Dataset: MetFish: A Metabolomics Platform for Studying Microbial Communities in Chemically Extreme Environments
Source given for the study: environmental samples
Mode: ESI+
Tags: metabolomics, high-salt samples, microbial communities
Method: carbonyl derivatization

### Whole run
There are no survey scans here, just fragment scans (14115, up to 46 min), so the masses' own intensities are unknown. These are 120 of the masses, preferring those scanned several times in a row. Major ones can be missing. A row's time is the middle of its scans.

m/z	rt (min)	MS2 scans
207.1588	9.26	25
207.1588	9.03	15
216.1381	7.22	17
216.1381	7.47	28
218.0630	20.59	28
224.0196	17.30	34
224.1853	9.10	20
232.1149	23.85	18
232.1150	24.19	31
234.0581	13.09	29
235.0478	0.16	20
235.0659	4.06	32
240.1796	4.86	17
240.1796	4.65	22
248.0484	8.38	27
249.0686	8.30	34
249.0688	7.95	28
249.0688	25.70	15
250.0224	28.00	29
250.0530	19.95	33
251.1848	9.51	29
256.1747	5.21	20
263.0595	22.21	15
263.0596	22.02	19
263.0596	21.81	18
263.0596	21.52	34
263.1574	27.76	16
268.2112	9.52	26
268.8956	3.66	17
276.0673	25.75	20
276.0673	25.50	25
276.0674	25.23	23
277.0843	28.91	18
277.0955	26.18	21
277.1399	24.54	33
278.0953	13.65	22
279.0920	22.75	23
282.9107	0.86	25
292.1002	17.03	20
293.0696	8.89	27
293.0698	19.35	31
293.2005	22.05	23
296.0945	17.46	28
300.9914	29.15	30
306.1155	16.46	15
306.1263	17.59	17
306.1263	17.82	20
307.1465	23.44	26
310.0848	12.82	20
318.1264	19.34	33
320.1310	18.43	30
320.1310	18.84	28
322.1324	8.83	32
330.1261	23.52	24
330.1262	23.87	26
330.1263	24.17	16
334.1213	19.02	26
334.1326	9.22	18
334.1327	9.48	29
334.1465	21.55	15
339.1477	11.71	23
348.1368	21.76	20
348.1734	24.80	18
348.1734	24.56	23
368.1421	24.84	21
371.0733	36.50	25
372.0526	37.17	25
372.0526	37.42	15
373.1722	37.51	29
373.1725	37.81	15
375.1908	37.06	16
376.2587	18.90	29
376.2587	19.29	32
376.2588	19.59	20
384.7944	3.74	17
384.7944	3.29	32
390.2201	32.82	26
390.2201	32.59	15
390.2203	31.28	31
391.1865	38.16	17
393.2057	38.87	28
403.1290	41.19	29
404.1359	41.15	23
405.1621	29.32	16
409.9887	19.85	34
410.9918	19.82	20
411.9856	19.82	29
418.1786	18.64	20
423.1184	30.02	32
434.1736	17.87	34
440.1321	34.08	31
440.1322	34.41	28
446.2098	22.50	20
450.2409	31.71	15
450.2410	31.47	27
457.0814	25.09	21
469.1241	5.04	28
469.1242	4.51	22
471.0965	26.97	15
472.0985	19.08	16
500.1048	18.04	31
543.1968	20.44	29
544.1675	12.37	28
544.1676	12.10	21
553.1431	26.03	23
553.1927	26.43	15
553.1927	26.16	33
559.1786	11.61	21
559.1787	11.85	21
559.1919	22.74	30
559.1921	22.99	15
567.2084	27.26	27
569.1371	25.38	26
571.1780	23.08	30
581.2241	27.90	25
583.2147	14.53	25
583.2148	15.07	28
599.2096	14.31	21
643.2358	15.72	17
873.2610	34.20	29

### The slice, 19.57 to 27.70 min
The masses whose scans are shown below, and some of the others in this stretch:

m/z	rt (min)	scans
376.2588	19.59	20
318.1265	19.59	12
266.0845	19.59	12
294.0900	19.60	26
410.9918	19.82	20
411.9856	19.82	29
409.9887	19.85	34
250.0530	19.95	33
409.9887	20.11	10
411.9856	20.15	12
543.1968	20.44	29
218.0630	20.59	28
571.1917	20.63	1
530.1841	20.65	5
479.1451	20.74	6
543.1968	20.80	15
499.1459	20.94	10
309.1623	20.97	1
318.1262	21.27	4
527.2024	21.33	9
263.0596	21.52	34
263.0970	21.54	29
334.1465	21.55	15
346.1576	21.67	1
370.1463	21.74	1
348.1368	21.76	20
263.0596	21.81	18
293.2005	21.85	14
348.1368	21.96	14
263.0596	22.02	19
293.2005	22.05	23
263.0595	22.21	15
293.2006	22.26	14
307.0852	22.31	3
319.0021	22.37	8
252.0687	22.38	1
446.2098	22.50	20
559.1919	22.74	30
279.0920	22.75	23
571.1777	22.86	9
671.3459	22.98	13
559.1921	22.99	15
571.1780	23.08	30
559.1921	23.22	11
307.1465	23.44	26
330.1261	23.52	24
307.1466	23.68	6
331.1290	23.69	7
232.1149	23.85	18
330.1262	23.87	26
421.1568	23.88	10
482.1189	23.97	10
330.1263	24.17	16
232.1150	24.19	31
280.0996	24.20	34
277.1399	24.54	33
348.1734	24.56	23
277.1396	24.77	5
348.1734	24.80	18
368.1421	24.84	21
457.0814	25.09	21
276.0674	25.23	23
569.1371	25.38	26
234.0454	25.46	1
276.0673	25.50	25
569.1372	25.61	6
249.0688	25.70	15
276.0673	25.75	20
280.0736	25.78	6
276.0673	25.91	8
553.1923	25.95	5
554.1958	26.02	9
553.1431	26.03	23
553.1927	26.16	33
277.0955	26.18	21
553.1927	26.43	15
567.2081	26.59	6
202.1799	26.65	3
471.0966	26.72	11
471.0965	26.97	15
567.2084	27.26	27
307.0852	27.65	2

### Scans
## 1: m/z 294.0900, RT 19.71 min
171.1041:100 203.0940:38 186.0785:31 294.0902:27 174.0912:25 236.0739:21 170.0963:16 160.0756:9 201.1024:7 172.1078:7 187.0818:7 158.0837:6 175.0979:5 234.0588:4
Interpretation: Ion C13H16N3O3S+, likely [M+H]+ of C13H15N3O3S; structure open.
Peak formulas, by exact mass: m/z 160.0756 C10H10NO+ | m/z 170.0963 C12H12N+ | m/z 201.1024 C12H13N2O+ (loss of CH3NO2S) | m/z 294.0902 precursor

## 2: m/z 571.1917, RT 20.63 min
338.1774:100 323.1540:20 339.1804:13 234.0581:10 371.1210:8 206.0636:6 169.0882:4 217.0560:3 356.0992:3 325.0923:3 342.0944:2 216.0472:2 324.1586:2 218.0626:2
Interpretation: Ion C29H35N2O6S2+, likely [M+H]+ of C29H34N2O6S2; structure open.
Peak formulas, by exact mass: m/z 169.0882 C9H13O3+ | m/z 206.0636 C11H12NOS+ | m/z 371.1210 C23H19N2OS+

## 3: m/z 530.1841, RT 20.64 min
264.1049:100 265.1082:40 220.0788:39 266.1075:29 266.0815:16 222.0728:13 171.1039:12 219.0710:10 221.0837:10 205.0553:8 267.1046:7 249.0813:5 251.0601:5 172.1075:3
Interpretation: Formula candidates: C27H32NO8S+, score 0.34. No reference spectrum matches.

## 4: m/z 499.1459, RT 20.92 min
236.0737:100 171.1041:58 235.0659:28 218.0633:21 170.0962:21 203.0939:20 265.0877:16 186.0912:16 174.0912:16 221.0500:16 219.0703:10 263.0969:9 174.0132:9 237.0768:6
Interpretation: Tentative composition C24H27N4O4S2+.
Peak formulas, by exact mass: m/z 170.0962 C12H12N+ | m/z 186.0912 C12H12NO+ | m/z 218.0633 C12H12NOS+ | m/z 221.0500 C9H9N4OS+ | m/z 235.0659 C10H11N4OS+ | m/z 263.0969 C12H15N4OS+

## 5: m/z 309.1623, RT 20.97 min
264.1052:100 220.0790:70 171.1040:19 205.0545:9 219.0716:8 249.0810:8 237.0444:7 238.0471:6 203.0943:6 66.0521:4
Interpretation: Precursor loses C2H7N to 264.1052. Formula candidates: C16H25N2O2S+, score 0.23. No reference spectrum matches.

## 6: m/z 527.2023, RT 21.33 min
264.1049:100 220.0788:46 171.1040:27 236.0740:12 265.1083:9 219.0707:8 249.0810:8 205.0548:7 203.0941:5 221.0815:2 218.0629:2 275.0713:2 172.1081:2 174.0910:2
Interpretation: Tentative composition C28H35N2O4S2+.
Peak formulas, by exact mass: m/z 203.0941 C10H19S2+ | m/z 205.0548 C8H13O4S+ | m/z 219.0707 C9H15O4S+

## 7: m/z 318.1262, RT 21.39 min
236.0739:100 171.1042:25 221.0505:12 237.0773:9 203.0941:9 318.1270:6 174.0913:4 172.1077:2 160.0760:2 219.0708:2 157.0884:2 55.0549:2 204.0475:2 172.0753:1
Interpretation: Ion C16H20N3O2S+, likely [M+H]+ of C16H19N3O2S; structure open. A better scan would help confirm this.

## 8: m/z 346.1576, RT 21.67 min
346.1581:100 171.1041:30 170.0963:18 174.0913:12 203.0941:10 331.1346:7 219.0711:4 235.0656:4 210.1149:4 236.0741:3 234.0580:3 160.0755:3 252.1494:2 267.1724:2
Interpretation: Ion C18H24N3O2S+, likely [M+H]+ of C18H23N3O2S; structure open.
Peak formulas, by exact mass: m/z 160.0755 C10H10NO+ | m/z 170.0963 C12H12N+ | m/z 234.0580 C12H12NO2S+ | m/z 252.1494 C16H18N3+ (loss of C2H6O2S) | m/z 346.1581 precursor

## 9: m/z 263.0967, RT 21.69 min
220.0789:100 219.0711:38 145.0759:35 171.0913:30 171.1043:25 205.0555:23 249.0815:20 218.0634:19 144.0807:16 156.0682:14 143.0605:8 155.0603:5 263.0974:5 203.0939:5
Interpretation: Formula candidates: C12H15N4OS+, score 0.30; C14H16ClN2O+, score 0.09. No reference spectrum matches.

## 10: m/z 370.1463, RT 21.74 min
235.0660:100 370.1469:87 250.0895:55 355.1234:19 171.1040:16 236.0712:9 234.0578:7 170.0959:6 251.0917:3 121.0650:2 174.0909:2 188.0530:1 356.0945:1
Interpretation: Tentative composition C21H24NO3S+.
Peak formulas, by exact mass: m/z 170.0959 C12H12N+ | m/z 370.1469 precursor

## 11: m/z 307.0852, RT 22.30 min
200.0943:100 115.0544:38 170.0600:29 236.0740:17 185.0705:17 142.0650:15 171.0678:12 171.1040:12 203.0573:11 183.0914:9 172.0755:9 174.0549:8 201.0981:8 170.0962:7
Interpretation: Probably not a sample metabolite as such: calcium adduct ion, CaC12H17N3O4+.

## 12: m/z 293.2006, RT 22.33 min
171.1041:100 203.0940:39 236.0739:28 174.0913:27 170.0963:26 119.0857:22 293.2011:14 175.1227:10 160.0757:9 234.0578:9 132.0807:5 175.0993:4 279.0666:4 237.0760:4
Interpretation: Ion C20H25N2+, likely [M+H]+ of C20H24N2; structure open.
Peak formulas, by exact mass: m/z 119.0857 C9H11+ | m/z 132.0807 C9H10N+ | m/z 170.0963 C12H12N+ | m/z 175.1227 C11H15N2+ | m/z 293.2011 precursor

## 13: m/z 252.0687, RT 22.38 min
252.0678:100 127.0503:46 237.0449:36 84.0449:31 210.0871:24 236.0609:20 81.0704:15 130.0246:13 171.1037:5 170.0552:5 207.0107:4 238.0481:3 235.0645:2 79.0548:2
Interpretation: Ion C12H14NO3S+, likely [M+H]+ of C12H13NO3S; structure open.

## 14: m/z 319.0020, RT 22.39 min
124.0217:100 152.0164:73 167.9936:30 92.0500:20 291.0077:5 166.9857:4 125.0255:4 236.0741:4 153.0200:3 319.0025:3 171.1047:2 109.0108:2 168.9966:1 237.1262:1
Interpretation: Tentative composition C14H11N2OS3+.
Peak formulas, by exact mass: m/z 92.0500 C6H6N+ | m/z 124.0217 C6H6NS+ | m/z 152.0164 C7H6NOS+ | m/z 167.9936 C7H6NS2+ | m/z 291.0077 C13H11N2S3+ (loss of CO) | m/z 319.0025 precursor

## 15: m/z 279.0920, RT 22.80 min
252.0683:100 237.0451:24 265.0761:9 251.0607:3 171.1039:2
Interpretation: Precursor loses C3H6 to 237.0451. Formula candidates: C11H19O6S+, score 0.12. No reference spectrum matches.

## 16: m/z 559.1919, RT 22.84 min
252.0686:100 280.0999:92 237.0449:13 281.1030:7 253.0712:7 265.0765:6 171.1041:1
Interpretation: Tentative composition C28H35N2O6S2+.

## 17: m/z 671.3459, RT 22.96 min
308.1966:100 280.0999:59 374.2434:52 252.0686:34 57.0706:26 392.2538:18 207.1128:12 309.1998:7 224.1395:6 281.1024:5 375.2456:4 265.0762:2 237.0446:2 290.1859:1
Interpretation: Small ions: 57.0706 C4H9+. Formula candidates: C41H48N2NaO5+, score 0.26. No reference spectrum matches.

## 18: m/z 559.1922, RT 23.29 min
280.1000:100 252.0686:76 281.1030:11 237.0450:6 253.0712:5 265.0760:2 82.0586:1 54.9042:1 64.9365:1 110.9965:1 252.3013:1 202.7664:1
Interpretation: Tentative composition C28H35N2O6S2+.

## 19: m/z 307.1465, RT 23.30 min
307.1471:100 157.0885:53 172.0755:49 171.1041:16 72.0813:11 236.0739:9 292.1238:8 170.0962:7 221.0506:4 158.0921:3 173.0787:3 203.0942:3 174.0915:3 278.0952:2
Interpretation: [M+H]+ of C16H22N2O2S; a weak lead is 5-(dimethylamino)-N,N-diethylnaphthalene-1-sulfonamide, CCN(CC)S(=O)(=O)c1cccc2c(N(C)C)cccc12 or something close to it.
Structure candidates for C16H22N2O2S [M+H]+, most likely first: 5-(dimethylamino)-N,N-diethylnaphthalene-1-sulfonamide, CCN(CC)S(=O)(=O)c1cccc2c(N(C)C)cccc12 38% | none of these 62%
Peak formulas, by exact mass: m/z 72.0813 C4H10N+ | m/z 170.0962 C12H12N+ | m/z 172.0755 C11H10NO+ | m/z 307.1471 precursor

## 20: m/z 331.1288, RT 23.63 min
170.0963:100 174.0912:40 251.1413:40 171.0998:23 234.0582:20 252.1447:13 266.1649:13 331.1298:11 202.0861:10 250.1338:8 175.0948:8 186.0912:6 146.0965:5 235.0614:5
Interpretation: Ion C17H20N3O2S+, likely [M+H]+ of C17H19N3O2S; structure open. Likely class: Naphthalenes. What was isolated is the M+1 isotope of that ion.

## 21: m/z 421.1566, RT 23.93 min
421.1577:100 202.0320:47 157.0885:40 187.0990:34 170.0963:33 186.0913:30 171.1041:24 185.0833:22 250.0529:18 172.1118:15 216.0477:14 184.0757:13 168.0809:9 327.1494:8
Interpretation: Ion C24H25N2O3S+, likely [M+H]+ of C24H24N2O3S; structure open.
Peak formulas, by exact mass: m/z 168.0809 C12H10N+ | m/z 170.0963 C12H12N+ | m/z 172.1118 C12H14N+ | m/z 184.0757 C12H10NO+ | m/z 186.0913 C12H12NO+ | m/z 202.0320 C11H8NOS+ | m/z 216.0477 C12H10NOS+ | m/z 327.1494 C22H19N2O+ (loss of C2H6O2S) | m/z 421.1577 precursor

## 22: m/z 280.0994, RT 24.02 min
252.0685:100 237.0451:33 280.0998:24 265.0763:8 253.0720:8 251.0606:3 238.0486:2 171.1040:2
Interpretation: [M+H]+ of C14H17NO3S; best candidate, uncertain: ethyl 5-(dimethylamino)naphthalene-1-sulfonate, CCOS(=O)(=O)c1cccc2c(N(C)C)cccc12.
Structure candidates for C14H17NO3S [M+H]+, most likely first: ethyl 5-(dimethylamino)naphthalene-1-sulfonate, CCOS(=O)(=O)c1cccc2c(N(C)C)cccc12 67% | none of these 33%
Peak formulas, by exact mass: m/z 252.0685 C12H14NO3S+ (loss of C2H4) | m/z 280.0998 precursor

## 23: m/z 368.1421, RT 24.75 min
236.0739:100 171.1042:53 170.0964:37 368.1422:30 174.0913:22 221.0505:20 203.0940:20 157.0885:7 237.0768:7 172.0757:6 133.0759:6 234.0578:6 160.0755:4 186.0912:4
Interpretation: [M+H]+ of C20H21N3O2S; a weak lead is Cc1ccccc1C=NNS(=O)(=O)c1cccc2c(N(C)C)cccc12 or something close to it.
Peak formulas, by exact mass: m/z 133.0759 C8H9N2+ | m/z 160.0755 C10H10NO+ | m/z 170.0964 C12H12N+ | m/z 172.0757 C11H10NO+ | m/z 368.1422 precursor

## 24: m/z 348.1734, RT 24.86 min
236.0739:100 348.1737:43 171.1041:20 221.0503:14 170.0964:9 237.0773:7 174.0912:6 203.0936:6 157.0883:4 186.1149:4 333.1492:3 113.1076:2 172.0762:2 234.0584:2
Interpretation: Ion C18H26N3O2S+, likely [M+H]+ of C18H25N3O2S; structure open.
Peak formulas, by exact mass: m/z 170.0964 C12H12N+ | m/z 348.1737 precursor

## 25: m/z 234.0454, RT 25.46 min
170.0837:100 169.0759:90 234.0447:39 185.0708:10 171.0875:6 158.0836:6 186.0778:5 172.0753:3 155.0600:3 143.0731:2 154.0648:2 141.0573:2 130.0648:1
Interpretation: Formula candidates: C7H13N3O2PS+, score 0.29. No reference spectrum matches.

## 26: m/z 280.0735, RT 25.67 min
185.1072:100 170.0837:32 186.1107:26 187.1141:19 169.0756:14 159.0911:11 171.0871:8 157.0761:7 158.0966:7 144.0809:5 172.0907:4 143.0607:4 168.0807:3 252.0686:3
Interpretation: Formula candidates: C12H14N3O3S+, score 0.25. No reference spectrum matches.

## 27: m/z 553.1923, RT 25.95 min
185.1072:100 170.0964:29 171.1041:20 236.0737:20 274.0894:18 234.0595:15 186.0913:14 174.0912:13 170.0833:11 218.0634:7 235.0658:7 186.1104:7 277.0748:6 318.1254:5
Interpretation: Ion C28H33N4O4S2+, likely [M+H]+ of C28H32N4O4S2; structure open.
Peak formulas, by exact mass: m/z 170.0833 C8H12NO3+ | m/z 170.0964 C12H12N+ | m/z 185.1072 C12H13N2+ | m/z 186.0913 C12H12NO+ | m/z 218.0634 C12H12NOS+ | m/z 234.0595 C12H12NO2S+

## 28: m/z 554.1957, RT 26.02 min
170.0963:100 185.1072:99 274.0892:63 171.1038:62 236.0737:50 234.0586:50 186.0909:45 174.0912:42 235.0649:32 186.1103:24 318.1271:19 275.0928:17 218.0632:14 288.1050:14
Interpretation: Ion C28H33N4O4S2+, likely [M+H]+ of C28H32N4O4S2; structure open. What was isolated is the M+1 isotope of that ion.

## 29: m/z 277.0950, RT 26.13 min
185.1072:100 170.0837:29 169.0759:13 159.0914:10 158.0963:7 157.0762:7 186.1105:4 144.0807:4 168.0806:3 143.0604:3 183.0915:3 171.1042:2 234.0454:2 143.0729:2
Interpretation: Formula candidates: C17H13N2O2+, score 0.19. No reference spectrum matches.

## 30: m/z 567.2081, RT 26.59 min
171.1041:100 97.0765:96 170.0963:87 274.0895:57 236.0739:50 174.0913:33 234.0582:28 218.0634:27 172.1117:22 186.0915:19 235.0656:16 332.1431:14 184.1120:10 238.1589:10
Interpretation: Ion C29H35N4O4S2+, likely [M+H]+ of C29H34N4O4S2; structure open.
Peak formulas, by exact mass: m/z 97.0765 C5H9N2+ | m/z 170.0963 C12H12N+ | m/z 172.1117 C12H14N+ | m/z 184.1120 C13H14N+ | m/z 186.0915 C12H12NO+ | m/z 218.0634 C12H12NOS+ | m/z 235.0656 C10H11N4OS+

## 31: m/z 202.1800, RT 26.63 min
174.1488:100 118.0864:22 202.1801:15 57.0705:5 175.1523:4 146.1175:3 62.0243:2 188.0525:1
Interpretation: [M+H]+ of C11H23NO2; a weak lead is ethyl N,N-dibutylcarbamate, CCCCN(CCCC)C(=O)OCC or something close to it.
Structure candidates for C11H23NO2 [M+H]+, most likely first: ethyl N,N-dibutylcarbamate, CCCCN(CCCC)C(=O)OCC 33% | none of these 67%
Peak formulas, by exact mass: m/z 57.0705 C4H9+ | m/z 118.0864 C5H12NO2+ (loss of C6H12) | m/z 174.1488 C9H20NO2+ (loss of C2H4) | m/z 202.1801 precursor

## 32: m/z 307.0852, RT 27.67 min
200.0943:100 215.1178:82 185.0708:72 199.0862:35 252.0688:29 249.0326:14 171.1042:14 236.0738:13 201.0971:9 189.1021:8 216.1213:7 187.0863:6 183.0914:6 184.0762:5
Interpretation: Formula candidates: C13H15N4O3S+, score 0.57; C9H21N2NaO4PS+, score 0.25. The first would be C13H14N4O3S as [M+H]+. If C13H15N4O3S+: assigned product ions: 252.0688 C12H14NO3S+, 249.0326 C11H9N2O3S+, 215.1178 C13H15N2O+, 199.0862 C12H11N2O+, 189.1021 C11H13N2O+, 187.0863 C11H11N2O+, 184.0762 C12H10NO+, 183.0914 C12H11N2+. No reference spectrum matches.

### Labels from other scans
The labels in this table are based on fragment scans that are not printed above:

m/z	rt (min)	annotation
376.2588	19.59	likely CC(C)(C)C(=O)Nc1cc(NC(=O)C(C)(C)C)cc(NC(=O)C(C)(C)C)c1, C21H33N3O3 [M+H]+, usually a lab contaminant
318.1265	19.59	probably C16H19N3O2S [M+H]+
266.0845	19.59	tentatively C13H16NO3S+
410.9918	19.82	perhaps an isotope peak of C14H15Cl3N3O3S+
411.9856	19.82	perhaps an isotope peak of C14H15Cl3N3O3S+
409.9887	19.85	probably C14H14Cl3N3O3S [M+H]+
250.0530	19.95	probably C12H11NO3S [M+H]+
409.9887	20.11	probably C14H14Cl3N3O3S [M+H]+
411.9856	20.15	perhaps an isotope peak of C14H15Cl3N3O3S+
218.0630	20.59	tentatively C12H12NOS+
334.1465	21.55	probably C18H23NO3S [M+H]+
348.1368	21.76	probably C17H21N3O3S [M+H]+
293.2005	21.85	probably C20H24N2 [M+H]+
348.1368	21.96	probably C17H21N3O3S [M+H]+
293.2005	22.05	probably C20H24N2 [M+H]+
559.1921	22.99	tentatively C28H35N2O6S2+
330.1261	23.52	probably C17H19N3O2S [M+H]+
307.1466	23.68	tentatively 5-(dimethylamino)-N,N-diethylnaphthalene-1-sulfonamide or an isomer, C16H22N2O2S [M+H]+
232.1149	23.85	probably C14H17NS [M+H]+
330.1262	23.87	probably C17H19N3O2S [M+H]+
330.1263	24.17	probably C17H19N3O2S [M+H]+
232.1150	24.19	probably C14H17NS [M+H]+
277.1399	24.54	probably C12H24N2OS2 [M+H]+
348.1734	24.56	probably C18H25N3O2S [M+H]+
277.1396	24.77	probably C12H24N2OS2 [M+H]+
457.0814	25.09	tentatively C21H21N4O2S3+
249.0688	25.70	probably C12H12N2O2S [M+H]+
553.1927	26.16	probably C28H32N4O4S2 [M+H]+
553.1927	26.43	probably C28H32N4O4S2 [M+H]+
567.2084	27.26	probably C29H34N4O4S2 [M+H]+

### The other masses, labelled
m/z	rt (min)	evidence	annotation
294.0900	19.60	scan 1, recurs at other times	probably C13H15N3O3S [M+H]+ (perhaps background, or a peak's tail)
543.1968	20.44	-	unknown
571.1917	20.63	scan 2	probably C29H34N2O6S2 [M+H]+
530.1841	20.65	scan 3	unknown
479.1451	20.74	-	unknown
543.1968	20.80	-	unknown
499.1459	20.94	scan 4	tentatively C24H27N4O4S2+
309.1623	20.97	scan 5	unknown
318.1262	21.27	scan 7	probably C16H19N3O2S [M+H]+
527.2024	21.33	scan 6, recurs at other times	tentatively C28H35N2O4S2+ (perhaps background, or a peak's tail)
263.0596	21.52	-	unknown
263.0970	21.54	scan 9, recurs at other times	unknown (perhaps background, or a peak's tail)
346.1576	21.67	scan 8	probably C18H23N3O2S [M+H]+
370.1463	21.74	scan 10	tentatively C21H24NO3S+
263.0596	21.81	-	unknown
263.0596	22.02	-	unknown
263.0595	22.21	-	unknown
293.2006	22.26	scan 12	probably C20H24N2 [M+H]+
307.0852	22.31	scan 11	probably a calcium adduct ion
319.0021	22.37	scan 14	tentatively C14H11N2OS3+
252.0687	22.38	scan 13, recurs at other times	probably C12H13NO3S [M+H]+ (perhaps background, or a peak's tail)
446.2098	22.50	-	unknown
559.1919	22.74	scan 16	tentatively C28H35N2O6S2+
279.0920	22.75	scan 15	unknown
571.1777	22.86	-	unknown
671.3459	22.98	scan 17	unknown
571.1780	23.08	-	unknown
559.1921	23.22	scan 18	tentatively C28H35N2O6S2+
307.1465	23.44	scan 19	tentatively 5-(dimethylamino)-N,N-diethylnaphthalene-1-sulfonamide or an isomer, C16H22N2O2S [M+H]+
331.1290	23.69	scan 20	perhaps an isotope peak of C17H20N3O2S+
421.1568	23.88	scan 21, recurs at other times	probably C24H24N2O3S [M+H]+ (perhaps background, or a peak's tail)
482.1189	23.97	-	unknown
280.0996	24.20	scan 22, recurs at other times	tentatively ethyl 5-(dimethylamino)naphthalene-1-sulfonate, C14H17NO3S [M+H]+ (perhaps background, or a peak's tail)
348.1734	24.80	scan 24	probably C18H25N3O2S [M+H]+
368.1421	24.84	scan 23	tentatively Cc1ccccc1C=NNS(=O)(=O)c1cccc2c(N(C)C)cccc12 or an isomer, C20H21N3O2S [M+H]+
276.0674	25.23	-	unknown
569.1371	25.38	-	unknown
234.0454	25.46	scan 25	unknown
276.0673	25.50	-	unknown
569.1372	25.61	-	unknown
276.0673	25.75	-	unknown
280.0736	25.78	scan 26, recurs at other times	unknown (perhaps background, or a peak's tail)
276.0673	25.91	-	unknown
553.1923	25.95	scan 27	probably C28H32N4O4S2 [M+H]+
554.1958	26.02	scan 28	perhaps an isotope peak of C28H33N4O4S2+
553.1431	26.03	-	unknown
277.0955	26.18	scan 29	unknown
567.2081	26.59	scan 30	probably C29H34N4O4S2 [M+H]+
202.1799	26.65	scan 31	tentatively ethyl N,N-dibutylcarbamate or an isomer, C11H23NO2 [M+H]+
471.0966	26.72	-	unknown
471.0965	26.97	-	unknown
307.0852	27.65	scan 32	unknown